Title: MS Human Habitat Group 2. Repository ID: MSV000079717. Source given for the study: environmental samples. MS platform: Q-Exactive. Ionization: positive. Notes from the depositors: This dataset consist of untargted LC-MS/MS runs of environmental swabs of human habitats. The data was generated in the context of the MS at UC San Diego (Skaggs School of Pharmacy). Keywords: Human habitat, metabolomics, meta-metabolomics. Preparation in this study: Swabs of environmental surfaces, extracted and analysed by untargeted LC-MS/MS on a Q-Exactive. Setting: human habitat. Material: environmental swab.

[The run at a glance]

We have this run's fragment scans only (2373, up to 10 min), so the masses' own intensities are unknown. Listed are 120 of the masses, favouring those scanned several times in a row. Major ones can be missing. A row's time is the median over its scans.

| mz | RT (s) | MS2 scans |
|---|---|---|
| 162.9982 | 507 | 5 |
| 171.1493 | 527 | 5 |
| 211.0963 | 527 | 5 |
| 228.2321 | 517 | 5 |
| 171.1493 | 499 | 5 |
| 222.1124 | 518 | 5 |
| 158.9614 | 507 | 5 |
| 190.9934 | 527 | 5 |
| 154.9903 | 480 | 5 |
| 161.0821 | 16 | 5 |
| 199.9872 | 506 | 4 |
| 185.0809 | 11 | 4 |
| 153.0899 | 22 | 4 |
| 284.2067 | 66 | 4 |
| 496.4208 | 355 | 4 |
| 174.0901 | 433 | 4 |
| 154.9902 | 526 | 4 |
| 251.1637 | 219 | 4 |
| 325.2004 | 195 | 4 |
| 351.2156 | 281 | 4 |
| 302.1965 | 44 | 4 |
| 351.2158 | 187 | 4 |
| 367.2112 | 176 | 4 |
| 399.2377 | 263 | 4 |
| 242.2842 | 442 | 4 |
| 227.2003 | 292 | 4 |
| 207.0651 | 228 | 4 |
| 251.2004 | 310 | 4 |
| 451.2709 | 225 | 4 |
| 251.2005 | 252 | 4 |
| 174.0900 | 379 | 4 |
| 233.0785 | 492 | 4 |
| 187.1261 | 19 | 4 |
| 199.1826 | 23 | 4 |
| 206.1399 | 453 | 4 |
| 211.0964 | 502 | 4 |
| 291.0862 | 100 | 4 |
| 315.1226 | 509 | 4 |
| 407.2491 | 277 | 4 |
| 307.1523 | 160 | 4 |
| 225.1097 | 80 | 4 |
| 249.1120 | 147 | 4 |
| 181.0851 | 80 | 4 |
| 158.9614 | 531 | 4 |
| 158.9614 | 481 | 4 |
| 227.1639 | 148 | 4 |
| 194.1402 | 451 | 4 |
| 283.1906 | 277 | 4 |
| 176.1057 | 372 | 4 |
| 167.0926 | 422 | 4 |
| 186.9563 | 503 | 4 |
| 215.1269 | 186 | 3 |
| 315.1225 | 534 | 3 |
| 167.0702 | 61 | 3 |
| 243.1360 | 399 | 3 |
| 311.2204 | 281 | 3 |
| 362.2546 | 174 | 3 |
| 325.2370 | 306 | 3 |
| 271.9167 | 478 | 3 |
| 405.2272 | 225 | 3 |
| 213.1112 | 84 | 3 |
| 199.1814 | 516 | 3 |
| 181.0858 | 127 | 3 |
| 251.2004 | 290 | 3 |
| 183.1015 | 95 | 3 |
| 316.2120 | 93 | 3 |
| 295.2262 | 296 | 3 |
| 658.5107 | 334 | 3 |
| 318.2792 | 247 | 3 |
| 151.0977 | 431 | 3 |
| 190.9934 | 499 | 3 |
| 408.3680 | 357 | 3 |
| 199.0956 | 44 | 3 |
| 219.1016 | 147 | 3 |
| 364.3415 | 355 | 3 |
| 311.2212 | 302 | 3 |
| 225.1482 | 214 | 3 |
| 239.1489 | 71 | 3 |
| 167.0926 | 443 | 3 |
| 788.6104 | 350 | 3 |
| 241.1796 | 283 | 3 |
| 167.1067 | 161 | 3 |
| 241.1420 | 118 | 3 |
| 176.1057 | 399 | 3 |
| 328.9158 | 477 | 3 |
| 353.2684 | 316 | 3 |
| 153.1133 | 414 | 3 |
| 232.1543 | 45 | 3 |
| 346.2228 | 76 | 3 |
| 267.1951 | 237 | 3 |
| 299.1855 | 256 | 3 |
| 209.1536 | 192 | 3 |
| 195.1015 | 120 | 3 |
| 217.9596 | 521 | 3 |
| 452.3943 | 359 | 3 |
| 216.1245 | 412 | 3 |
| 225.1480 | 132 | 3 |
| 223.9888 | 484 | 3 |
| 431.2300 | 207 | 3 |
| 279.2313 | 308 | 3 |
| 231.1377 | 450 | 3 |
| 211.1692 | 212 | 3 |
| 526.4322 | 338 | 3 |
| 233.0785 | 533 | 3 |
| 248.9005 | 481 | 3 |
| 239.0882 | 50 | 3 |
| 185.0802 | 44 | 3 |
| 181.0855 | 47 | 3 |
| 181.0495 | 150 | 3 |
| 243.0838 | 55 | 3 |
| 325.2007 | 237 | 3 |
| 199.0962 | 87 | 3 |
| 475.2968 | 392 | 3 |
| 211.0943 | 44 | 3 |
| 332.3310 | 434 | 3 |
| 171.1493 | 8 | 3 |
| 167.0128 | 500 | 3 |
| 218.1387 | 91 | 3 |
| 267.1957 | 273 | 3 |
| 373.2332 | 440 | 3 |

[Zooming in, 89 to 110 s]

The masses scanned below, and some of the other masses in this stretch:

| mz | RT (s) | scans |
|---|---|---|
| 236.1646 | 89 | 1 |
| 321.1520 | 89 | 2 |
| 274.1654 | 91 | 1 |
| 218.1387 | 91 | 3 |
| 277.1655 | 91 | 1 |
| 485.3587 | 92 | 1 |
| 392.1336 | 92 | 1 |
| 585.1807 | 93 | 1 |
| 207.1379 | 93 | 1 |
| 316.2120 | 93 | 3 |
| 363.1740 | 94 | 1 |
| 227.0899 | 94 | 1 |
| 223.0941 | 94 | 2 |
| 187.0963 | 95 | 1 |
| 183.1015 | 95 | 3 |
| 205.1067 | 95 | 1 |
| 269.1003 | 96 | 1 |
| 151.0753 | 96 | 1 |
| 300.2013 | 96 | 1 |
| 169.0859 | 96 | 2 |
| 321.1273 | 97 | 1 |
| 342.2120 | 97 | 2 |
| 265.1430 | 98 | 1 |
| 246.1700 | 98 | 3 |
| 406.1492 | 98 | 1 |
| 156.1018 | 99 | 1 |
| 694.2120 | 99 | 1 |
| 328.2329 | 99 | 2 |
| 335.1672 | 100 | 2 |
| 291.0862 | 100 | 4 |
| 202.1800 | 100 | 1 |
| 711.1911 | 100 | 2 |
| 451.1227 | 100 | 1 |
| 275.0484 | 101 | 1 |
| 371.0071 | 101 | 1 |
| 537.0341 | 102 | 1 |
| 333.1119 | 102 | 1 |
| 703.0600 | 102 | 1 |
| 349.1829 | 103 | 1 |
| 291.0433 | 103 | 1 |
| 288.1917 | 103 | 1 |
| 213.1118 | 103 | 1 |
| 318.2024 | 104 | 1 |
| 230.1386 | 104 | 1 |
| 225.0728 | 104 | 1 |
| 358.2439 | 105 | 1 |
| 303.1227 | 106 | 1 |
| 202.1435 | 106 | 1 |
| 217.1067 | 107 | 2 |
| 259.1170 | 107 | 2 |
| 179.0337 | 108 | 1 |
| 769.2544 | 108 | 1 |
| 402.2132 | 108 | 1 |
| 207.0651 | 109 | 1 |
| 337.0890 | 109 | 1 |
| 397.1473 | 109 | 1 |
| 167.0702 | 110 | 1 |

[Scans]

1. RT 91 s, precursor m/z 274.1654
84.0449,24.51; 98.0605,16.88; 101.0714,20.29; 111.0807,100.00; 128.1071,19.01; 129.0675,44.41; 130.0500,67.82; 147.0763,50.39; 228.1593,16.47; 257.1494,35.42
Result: Likely formula C13H23NO5 ([M+H]+, ion C13H24NO5+). Class: Carboxylic acids and derivatives.
Assigned peaks:
228.1593 C12H22NO3+ (loss of CH2O2)
130.0500 C5H8NO3+
128.1071 C7H14NO+
111.0807 C7H11O+
98.0605 C5H8NO+
84.0449 C4H6NO+

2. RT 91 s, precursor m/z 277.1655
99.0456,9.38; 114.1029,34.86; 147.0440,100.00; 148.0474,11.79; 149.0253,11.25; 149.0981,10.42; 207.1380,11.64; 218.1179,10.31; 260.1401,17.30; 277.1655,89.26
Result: Likely Coumaroyl agmatine, NC(N)=NCCCCNC(=O)C=Cc1ccc(O)cc1 or a close isomer (C14H20N4O2, [M+H]+).
Structure candidates for C14H20N4O2 [M+H]+, most likely first:
46% Coumaroyl agmatine, NC(N)=NCCCCNC(=O)C=Cc1ccc(O)cc1
54% none of these
Assigned peaks:
277.1655 C14H21N4O2+ precursor
260.1401 C14H18N3O2+ (loss of NH3)
218.1179 C13H16NO2+ (loss of CH5N3)
147.0440 C9H7O2+
114.1029 C5H12N3+

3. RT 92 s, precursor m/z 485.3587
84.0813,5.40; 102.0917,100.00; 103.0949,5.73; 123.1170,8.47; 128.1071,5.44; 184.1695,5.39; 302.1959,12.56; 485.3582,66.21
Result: [M+H]+ of C26H48N2O6, probably CC1(C)CC(OC(=O)CCC(=O)OC2CC(C)(C)N(CCO)C(C)(C)C2)CC(C)(C)N1CCO. Class: Piperidines.
Structure candidates for C26H48N2O6 [M+H]+, most likely first:
72% CC1(C)CC(OC(=O)CCC(=O)OC2CC(C)(C)N(CCO)C(C)(C)C2)CC(C)(C)N1CCO
4% CCON1C(C)(C)CC(OC(=O)CCC(=O)OC2CC(C)(C)N(OCC)C(C)(C)C2)CC1(C)C
24% none of these
Assigned peaks:
485.3582 C26H49N2O6+ precursor
302.1959 C15H28NO5+
184.1695 C11H22NO+
128.1071 C7H14NO+
123.1170 C9H15+
102.0917 C5H12NO+
84.0813 C5H10N+ tetrahydropyridinium (piperidine type)

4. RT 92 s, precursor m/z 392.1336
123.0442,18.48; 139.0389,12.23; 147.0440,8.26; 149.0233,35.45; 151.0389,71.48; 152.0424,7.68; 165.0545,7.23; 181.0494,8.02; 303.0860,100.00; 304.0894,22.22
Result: Likely formula C19H18O8 ([M+NH4]+, ion C19H22NO8+).
Assigned peaks:
303.0860 C16H15O6+ (loss of C3H7NO2)
181.0494 C9H9O4+
165.0545 C9H9O3+
151.0389 C8H7O3+
149.0233 C8H5O3+
147.0440 C9H7O2+
139.0389 C7H7O3+
123.0442 C7H7O2+

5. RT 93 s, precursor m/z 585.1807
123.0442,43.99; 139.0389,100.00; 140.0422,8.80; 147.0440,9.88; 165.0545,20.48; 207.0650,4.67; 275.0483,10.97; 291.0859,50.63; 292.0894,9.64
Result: Composition C26H33O15+; not identified further. Class: Flavonoids.
Assigned peaks:
291.0859 C15H15O6+
207.0650 C11H11O4+
165.0545 C9H9O3+
147.0440 C9H7O2+
139.0389 C7H7O3+
123.0442 C7H7O2+

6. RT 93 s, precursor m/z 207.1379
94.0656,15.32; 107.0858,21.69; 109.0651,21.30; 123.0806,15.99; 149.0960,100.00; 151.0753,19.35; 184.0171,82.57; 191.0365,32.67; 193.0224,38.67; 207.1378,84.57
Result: Composition C13H19O2+; not identified further.
Structure candidates for C13H18O2 [M+H]+, most likely first:
25% CC1=CCC2(O1)C(C)=CC(=O)CC2(C)C
20% 4-Oxo-b-ionone, CC(=O)C=CC1=C(C)C(=O)CCC1(C)C
55% none of these
Assigned peaks:
207.1378 C13H19O2+ precursor
151.0753 C9H11O2+ (loss of C4H8)
149.0960 C10H13O+ (loss of C3H6O)
109.0651 C7H9O+ (loss of C6H10O)
107.0858 C8H11+

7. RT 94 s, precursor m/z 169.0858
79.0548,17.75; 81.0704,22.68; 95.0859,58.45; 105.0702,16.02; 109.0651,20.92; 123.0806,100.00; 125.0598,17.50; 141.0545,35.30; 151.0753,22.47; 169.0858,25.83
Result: Composition C9H13O3+; not identified further.
Assigned peaks:
169.0858 C9H13O3+ precursor
151.0753 C9H11O2+ (loss of H2O)
141.0545 C7H9O3+ (loss of C2H4)
125.0598 C7H9O2+ (loss of C2H4O)
109.0651 C7H9O+ (loss of C2H4O2)
105.0702 C8H9+ (loss of CH2O2 + H2O)
95.0859 C7H11+ (loss of C2H2O3)
81.0704 C6H9+ (loss of C3H4O3)
79.0548 C6H7+ (loss of C3H6O3)

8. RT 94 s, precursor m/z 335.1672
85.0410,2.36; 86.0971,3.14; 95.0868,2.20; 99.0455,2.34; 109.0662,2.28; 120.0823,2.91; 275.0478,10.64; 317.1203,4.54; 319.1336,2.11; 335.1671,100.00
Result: By mass alone: 86.0971 C5H12N+. Possible markers: 86.0971 (leucine or isoleucine immonium).

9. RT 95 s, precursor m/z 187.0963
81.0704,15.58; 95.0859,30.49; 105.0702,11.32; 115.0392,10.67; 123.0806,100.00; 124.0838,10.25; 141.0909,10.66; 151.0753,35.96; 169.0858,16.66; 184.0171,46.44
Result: Likely formula C9H14O4 ([M+H]+, ion C9H15O4+).
Assigned peaks:
169.0858 C9H13O3+ (loss of H2O)
151.0753 C9H11O2+ (loss of 2 H2O)
141.0909 C8H13O2+ (loss of CH2O2)
115.0392 C5H7O3+ (loss of C4H8O)
105.0702 C8H9+
95.0859 C7H11+ (loss of C2H4O4)
81.0704 C6H9+

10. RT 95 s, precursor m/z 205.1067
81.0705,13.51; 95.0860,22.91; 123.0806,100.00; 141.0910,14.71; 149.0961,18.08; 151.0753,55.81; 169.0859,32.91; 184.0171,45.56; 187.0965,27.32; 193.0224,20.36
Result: Likely formula C9H16O5 ([M+H]+, ion C9H17O5+).
Assigned peaks:
187.0965 C9H15O4+ (loss of H2O)
169.0859 C9H13O3+ (loss of 2 H2O)
151.0753 C9H11O2+ (loss of 3 H2O)
141.0910 C8H13O2+ (loss of CH2O2 + H2O)
95.0860 C7H11+
81.0705 C6H9+

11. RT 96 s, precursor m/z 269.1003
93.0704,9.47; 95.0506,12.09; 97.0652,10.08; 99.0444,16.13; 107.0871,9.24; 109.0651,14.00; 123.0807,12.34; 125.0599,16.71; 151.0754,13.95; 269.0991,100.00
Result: Composition C11H18NaO6+; not identified further. This ion alone may not settle the call.

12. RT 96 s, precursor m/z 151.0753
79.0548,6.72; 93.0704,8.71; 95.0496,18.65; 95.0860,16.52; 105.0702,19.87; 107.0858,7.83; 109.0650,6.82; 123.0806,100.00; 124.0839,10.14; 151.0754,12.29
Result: Elutes with scan 9, and the two masses fit one molecule, C9H14O4, as [M+H]+ there and [M+H-2H2O]+ here. So this ion is probably C9H11O2+.
Assigned peaks:
151.0754 C9H11O2+ precursor
109.0650 C7H9O+ (loss of C2H2O)
107.0858 C8H11+ (loss of CO2)
105.0702 C8H9+ (loss of CH2O2)
95.0860 C7H11+ (loss of C2O2)
95.0496 C6H7O+ (loss of C3H4O)
93.0704 C7H9+ (loss of C2H2O2)
79.0548 C6H7+ (loss of C3H4O2)

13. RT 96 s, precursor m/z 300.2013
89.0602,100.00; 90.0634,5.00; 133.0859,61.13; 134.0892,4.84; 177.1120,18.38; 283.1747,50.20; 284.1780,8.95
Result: Best structure, with high confidence: Hexaethylene glycol, OCCOCCOCCOCCOCCOCCO (C12H26O7, [M+NH4]+).
Structure candidates for C12H26O7 [M+NH4]+, most likely first:
94% Hexaethylene glycol, OCCOCCOCCOCCOCCOCCO
6% none of these
Assigned peaks:
283.1747 C12H27O7+ (loss of NH3)
133.0859 C6H13O3+
89.0602 C4H9O2+

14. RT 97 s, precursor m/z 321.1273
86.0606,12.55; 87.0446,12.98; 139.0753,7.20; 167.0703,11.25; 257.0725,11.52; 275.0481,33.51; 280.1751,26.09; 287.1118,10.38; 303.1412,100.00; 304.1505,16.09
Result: By mass alone: 87.0446 C4H7O2+, 86.0606 C4H8NO+.

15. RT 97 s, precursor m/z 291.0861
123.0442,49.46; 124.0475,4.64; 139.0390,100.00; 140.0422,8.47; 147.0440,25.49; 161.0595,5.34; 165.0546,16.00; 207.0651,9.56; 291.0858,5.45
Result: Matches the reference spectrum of epicatechin. Formula C15H14O6, ion [M+H]+, structure Oc1cc(O)c2c(c1)OC(c1ccc(O)c(O)c1)C(O)C2. Alternative with the same formula: 3`,4,4`,5,7-Pentahydroxyflavan (Oc1cc(O)c2c(c1)OC(c1ccc(O)c(O)c1)CC2O).
Assigned peaks:
291.0858 C15H15O6+ precursor
207.0651 C11H11O4+ (loss of C4H4O2)
165.0546 C9H9O3+
161.0595 C10H9O2+
147.0440 C9H7O2+
139.0390 C7H7O3+
123.0442 C7H7O2+

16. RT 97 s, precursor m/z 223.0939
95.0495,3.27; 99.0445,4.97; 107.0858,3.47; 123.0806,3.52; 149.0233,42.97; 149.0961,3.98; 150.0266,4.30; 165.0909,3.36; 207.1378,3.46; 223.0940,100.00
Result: Best ion formula, uncertain: C10H16NaO4+. This scan alone may not settle the call.

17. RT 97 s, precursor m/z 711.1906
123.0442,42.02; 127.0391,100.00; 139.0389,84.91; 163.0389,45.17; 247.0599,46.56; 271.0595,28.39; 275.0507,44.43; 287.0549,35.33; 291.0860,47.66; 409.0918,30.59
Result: Likely formula C35H34O16 ([M+H]+, ion C35H35O16+). Class: Flavonoids.
Structure candidates for C35H34O16 [M+H]+, most likely first:
16% Oc1cc(O)c2c(c1)OC(c1ccc(O)c(O)c1)C(OC1OCC(O)C(O)C1O)C2c1c(O)cc(O)c2c1OC(c1ccc(O)c(O)c1)C(O)C2 (in silico)
6% Oc1cc(O)c2c(c1)OC(c1ccc(O)c(O)c1)C(O)C2c1c(OC2OCC(O)C(O)C2O)cc(O)c2c1OC(c1ccc(O)c(O)c1)C(O)C2
78% none of these
Assigned peaks:
409.0918 C22H17O8+
291.0860 C15H15O6+
287.0549 C15H11O6+
271.0595 C15H11O5+
247.0599 C13H11O5+
163.0389 C9H7O3+
139.0389 C7H7O3+
127.0391 C6H7O3+
123.0442 C7H7O2+

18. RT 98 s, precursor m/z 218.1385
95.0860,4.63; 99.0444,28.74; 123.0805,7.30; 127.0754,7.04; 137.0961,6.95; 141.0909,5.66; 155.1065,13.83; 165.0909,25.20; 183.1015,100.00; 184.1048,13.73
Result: Likely formula C10H16O4 ([M+NH4]+, ion C10H20NO4+).
Structure candidates for C10H16O4 [M+NH4]+, most likely first:
18% 6,9-dioxo-decanoic acid, CC(=O)CCC(=O)CCCCC(=O)O
82% none of these
Assigned peaks:
183.1015 C10H15O3+ (loss of H2O + NH3)
165.0909 C10H13O2+ (loss of 2 H2O + NH3)
155.1065 C9H15O2+ (loss of CH5NO2)
141.0909 C8H13O2+ (loss of C2H7NO2)
137.0961 C9H13O+
127.0754 C7H11O2+ (loss of C3H9NO2)
99.0444 C5H7O2+
95.0860 C7H11+

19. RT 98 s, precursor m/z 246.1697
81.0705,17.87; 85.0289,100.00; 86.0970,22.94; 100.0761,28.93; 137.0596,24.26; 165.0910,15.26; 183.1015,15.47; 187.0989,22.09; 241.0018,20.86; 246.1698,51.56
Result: Composition C12H24NO4+; not identified further.
Assigned peaks:
246.1698 C12H24NO4+ precursor
183.1015 C10H15O3+
165.0910 C10H13O2+
100.0761 C5H10NO+
86.0970 C5H12N+
85.0289 C4H5O2+
81.0705 C6H9+

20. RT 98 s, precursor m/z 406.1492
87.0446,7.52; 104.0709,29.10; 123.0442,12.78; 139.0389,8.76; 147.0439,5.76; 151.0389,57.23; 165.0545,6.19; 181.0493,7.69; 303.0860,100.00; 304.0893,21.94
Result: Likely formula C20H23NO8 ([M+H]+, ion C20H24NO8+).
Structure candidates for C20H23NO8 [M+H]+, most likely first:
20% O=C(O)CCCNCc1c(O)cc(O)c2c1OC(c1ccc(O)c(O)c1)C(O)C2 (in silico)
80% none of these
Assigned peaks:
303.0860 C16H15O6+
181.0493 C9H9O4+
165.0545 C9H9O3+
151.0389 C8H7O3+
147.0439 C9H7O2+
139.0389 C7H7O3+
123.0442 C7H7O2+
104.0709 C4H10NO2+
87.0446 C4H7O2+

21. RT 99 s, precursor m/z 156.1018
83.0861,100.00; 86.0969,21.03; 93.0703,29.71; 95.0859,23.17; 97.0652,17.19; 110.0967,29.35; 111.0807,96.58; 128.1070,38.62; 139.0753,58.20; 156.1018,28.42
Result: Composition C8H14NO2+; not identified further.
Assigned peaks:
156.1018 C8H14NO2+ precursor
139.0753 C8H11O2+ (loss of NH3)
128.1070 C7H14NO+ (loss of CO)
111.0807 C7H11O+ (loss of CH3NO)
110.0967 C7H12N+ (loss of CH2O2)
97.0652 C6H9O+ (loss of C2H5NO)
95.0859 C7H11+ (loss of CH3NO2)
93.0703 C7H9+ (loss of CH5NO2)
86.0969 C5H12N+ (loss of C3H2O2)
83.0861 C6H11+ (loss of C2H3NO2)

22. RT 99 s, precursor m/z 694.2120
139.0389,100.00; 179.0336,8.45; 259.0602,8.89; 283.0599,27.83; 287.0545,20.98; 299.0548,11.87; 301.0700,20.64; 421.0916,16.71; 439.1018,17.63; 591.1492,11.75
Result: Candidate ion formulas, none certain: C35H36NO14+, score 0.44.

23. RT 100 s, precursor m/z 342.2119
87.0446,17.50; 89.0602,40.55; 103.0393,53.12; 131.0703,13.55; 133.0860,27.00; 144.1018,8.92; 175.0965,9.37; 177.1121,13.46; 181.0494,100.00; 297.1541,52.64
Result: Best ion formula, uncertain: C14H32NO8+.
Assigned peaks:
297.1541 C12H25O8+ (loss of C2H7N)
181.0494 C9H9O4+
177.1121 C8H17O4+
175.0965 C8H15O4+
133.0860 C6H13O3+
131.0703 C6H11O3+
103.0393 C4H7O3+
89.0602 C4H9O2+
87.0446 C4H7O2+

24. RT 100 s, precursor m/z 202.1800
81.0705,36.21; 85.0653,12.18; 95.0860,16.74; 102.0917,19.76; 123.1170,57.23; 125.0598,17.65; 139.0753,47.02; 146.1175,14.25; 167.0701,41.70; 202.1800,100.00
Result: Composition C11H24NO2+; not identified further.
Assigned peaks:
202.1800 C11H24NO2+ precursor
123.1170 C9H15+
95.0860 C7H11+
85.0653 C5H9O+
81.0705 C6H9+

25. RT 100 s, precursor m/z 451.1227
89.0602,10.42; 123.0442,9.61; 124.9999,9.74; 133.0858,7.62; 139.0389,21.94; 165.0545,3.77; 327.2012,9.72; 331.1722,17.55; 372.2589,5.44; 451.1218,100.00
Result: By mass alone: 123.0442 C7H7O2+, 89.0602 C4H9O2+. Possible markers: 89.0602 (polyethylene glycol unit).

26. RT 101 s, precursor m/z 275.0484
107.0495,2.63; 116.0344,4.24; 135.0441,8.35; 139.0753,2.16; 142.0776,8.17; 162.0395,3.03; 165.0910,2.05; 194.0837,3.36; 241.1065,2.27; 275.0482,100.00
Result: [M+H]+ of C13H10N2O3S; a weak lead is Ensulizole, O=S(=O)(O)c1ccc2nc(-c3ccccc3)[nH]c2c1 or something close to it.

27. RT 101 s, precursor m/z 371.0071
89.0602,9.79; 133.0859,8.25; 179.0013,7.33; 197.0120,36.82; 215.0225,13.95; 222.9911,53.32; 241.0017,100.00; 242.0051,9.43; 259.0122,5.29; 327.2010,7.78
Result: Likely metal adduct ion.

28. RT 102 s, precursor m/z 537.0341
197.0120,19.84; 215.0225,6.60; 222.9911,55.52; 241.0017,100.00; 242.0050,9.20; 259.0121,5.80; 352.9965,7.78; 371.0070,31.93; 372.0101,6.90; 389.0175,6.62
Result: Candidate ion formulas, none certain: C22H17O14S+, score 0.12.

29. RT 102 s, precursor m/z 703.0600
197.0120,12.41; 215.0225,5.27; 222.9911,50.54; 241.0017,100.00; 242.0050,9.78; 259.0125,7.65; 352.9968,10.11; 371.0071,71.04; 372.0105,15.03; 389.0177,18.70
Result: Candidate ion formulas, none certain: C30H23O18S+, score 0.08.

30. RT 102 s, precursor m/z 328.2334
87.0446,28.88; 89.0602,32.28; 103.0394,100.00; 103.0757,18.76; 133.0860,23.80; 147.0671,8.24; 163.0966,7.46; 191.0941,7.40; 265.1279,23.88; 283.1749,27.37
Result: Likely formula C14H30O7 ([M+NH4]+, ion C14H34NO7+). This scan alone may not settle the call.
Structure candidates for C14H30O7 [M+NH4]+, most likely first:
25% CCOCCOCCOCCOCCOCCOCCO
75% none of these
Assigned peaks:
283.1749 C12H27O7+ (loss of C2H7N)
163.0966 C7H15O4+
133.0860 C6H13O3+
103.0757 C5H11O2+
103.0394 C4H7O3+
89.0602 C4H9O2+
87.0446 C4H7O2+

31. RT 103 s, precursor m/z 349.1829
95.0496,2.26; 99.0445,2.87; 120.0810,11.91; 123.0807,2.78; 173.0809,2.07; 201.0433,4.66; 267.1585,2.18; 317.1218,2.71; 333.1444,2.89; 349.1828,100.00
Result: By mass alone: 120.0810 C8H10N+, 99.0445 C5H7O2+, 95.0496 C6H7O+. Possible markers: 120.0810 (phenylalanine immonium).

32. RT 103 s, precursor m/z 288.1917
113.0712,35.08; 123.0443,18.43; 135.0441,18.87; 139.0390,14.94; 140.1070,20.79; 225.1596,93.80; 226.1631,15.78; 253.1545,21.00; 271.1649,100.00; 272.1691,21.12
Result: Likely formula C13H25N3O4 ([M+H]+, ion C13H26N3O4+).
Structure candidates for C13H25N3O4 [M+H]+, most likely first:
10% Citrulline-C7:0, CCCCCCC(=O)NC(CCCNC(N)=O)C(=O)O (in silico)
90% none of these
Assigned peaks:
271.1649 C13H23N2O4+ (loss of NH3)
253.1545 C13H21N2O3+ (loss of H2O + NH3)
225.1596 C12H21N2O2+ (loss of CH5NO2)
140.1070 C8H14NO+
139.0390 C7H7O3+
135.0441 C8H7O2+
123.0443 C7H7O2+
113.0712 C5H9N2O+

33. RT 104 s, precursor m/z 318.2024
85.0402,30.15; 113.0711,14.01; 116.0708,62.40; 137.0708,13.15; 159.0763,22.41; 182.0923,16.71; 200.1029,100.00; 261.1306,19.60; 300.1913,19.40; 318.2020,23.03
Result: Best ion formula, uncertain: C14H28N3O5+.
Assigned peaks:
318.2020 C14H28N3O5+ precursor
300.1913 C14H26N3O4+ (loss of H2O)
200.1029 C8H14N3O3+
159.0763 C6H11N2O3+
137.0708 C7H9N2O+
116.0708 C5H10NO2+
113.0711 C5H9N2O+
85.0402 C3H5N2O+

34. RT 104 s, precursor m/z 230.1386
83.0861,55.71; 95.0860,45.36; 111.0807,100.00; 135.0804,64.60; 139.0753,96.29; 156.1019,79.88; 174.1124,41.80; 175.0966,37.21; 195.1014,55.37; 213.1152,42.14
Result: Composition C11H20NO4+; not identified further.
Assigned peaks:
195.1014 C11H15O3+ (loss of H2O + NH3)
175.0966 C8H15O4+ (loss of C3H5N)
174.1124 C8H16NO3+ (loss of C3H4O)
156.1019 C8H14NO2+ (loss of C3H6O2)
139.0753 C8H11O2+ (loss of C3H9NO2)
135.0804 C9H11O+
111.0807 C7H11O+
95.0860 C7H11+
83.0861 C6H11+

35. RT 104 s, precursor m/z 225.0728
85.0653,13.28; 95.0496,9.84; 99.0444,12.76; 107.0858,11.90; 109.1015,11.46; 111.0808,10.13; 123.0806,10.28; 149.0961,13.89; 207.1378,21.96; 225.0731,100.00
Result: Likely formula C9H14O5 ([M+Na]+, ion C9H14NaO5+).
Assigned peaks:
225.0731 C9H14NaO5+ precursor
111.0808 C7H11O+
107.0858 C8H11+
99.0444 C5H7O2+
95.0496 C6H7O+
85.0653 C5H9O+

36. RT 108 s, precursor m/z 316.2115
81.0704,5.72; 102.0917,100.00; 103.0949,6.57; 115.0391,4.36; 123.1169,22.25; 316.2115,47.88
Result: Likely formula C16H29NO5 ([M+H]+, ion C16H30NO5+). Class: Fatty Acyls.
Structure candidates for C16H29NO5 [M+H]+, most likely first:
11% COC(=O)CCC(=O)OCCN1C(C)(C)CC(O)CC1(C)C
3% CC1(C)CC(OC(=O)CCCC(=O)O)CC(C)(C)N1CCO (in silico)
3% COC(=O)CCC(=O)OC1CC(C)(C)N(CCO)C(C)(C)C1 (in silico)
83% none of these
Assigned peaks:
316.2115 C16H30NO5+ precursor
123.1169 C9H15+
115.0391 C5H7O3+
102.0917 C5H12NO+
81.0704 C6H9+

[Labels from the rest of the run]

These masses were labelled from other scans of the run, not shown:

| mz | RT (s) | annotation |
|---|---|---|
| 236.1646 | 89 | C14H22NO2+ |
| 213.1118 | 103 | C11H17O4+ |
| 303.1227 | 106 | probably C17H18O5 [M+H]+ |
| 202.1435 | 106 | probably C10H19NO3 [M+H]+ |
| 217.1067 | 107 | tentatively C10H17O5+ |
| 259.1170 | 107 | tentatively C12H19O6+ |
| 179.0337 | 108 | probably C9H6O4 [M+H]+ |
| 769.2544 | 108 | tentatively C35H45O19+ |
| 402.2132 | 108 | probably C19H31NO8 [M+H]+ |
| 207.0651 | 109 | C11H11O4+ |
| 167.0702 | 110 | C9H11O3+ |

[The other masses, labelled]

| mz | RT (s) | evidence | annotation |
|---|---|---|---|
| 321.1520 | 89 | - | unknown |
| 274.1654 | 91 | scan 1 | probably C13H23NO5 [M+H]+ |
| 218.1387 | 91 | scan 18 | probably C10H16O4 [M+NH4]+ |
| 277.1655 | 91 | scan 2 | likely Coumaroyl agmatine or an isomer, C14H20N4O2 [M+H]+ |
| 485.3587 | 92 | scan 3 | likely CC1(C)CC(OC(=O)CCC(=O)OC2CC(C)(C)N(CCO)C(C)(C)C2)CC(C)(C)N1CCO, C26H48N2O6 [M+H]+, usually a lab contaminant |
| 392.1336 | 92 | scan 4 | probably C19H18O8 [M+NH4]+ |
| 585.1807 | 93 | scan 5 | C26H33O15+ |
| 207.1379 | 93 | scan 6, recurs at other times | C13H19O2+ (perhaps background, or a peak's tail) |
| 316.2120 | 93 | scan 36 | probably C16H29NO5 [M+H]+ |
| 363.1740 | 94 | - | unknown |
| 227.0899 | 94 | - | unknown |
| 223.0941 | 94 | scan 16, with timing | probably [M+Na]+ of the molecule that gives 218.1387 (C10H16O4) |
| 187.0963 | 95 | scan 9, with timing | probably [M+H-H2O]+ of the molecule that gives 205.1067 (C9H16O5) |
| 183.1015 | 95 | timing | probably [M+H-H2O]+ of the molecule that gives 218.1387 (C10H16O4) |
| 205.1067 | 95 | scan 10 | probably C9H16O5 [M+H]+ |
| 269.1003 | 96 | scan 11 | probably C11H18NaO6+ |
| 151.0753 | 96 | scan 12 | C9H11O2+ |
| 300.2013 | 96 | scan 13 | Hexaethylene glycol, C12H26O7 [M+NH4]+, usually a lab contaminant |
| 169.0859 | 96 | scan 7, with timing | probably [M+H-2H2O]+ of the molecule that gives 205.1067 (C9H16O5) |
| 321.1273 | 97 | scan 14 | unknown |
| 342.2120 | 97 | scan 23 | tentatively C14H32NO8+ |
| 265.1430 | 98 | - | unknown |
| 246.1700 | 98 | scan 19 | C12H24NO4+ |
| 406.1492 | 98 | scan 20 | probably C20H23NO8 [M+H]+ |
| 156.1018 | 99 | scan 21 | C8H14NO2+ |
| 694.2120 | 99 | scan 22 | unknown |
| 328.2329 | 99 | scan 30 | probably C14H30O7 [M+NH4]+, in a PEG-type series, so probably a contaminant |
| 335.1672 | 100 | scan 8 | unknown |
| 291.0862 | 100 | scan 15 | putatively epicatechin or an isomer, C15H14O6 [M+H]+ |
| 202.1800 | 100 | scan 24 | C11H24NO2+ |
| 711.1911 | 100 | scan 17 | probably C35H34O16 [M+H]+ |
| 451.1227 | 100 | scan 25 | unknown |
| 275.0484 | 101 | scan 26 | tentatively Ensulizole or an isomer, C13H10N2O3S [M+H]+, usually a lab contaminant |
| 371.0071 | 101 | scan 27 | probably a metal adduct ion |
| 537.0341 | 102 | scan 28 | unknown |
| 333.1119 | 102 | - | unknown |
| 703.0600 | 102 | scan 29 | unknown |
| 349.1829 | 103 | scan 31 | unknown |
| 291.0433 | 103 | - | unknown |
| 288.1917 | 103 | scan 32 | probably C13H25N3O4 [M+H]+ |
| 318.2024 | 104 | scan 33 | tentatively C14H28N3O5+ |
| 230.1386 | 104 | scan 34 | C11H20NO4+ |
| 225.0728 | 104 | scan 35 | probably C9H14O5 [M+Na]+ |
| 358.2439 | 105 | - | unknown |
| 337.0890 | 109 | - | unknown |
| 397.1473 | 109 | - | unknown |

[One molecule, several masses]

- At 91 s, 3 masses probably come from one molecule, C10H16O4: 218.1387 [M+NH4]+, 223.0941 [M+Na]+ and 183.1015 [M+H-H2O]+.
- At 95 s, 3 masses probably come from one molecule, C9H16O5: 205.1067 [M+H]+, 187.0963 [M+H-H2O]+ and 169.0859 [M+H-2H2O]+.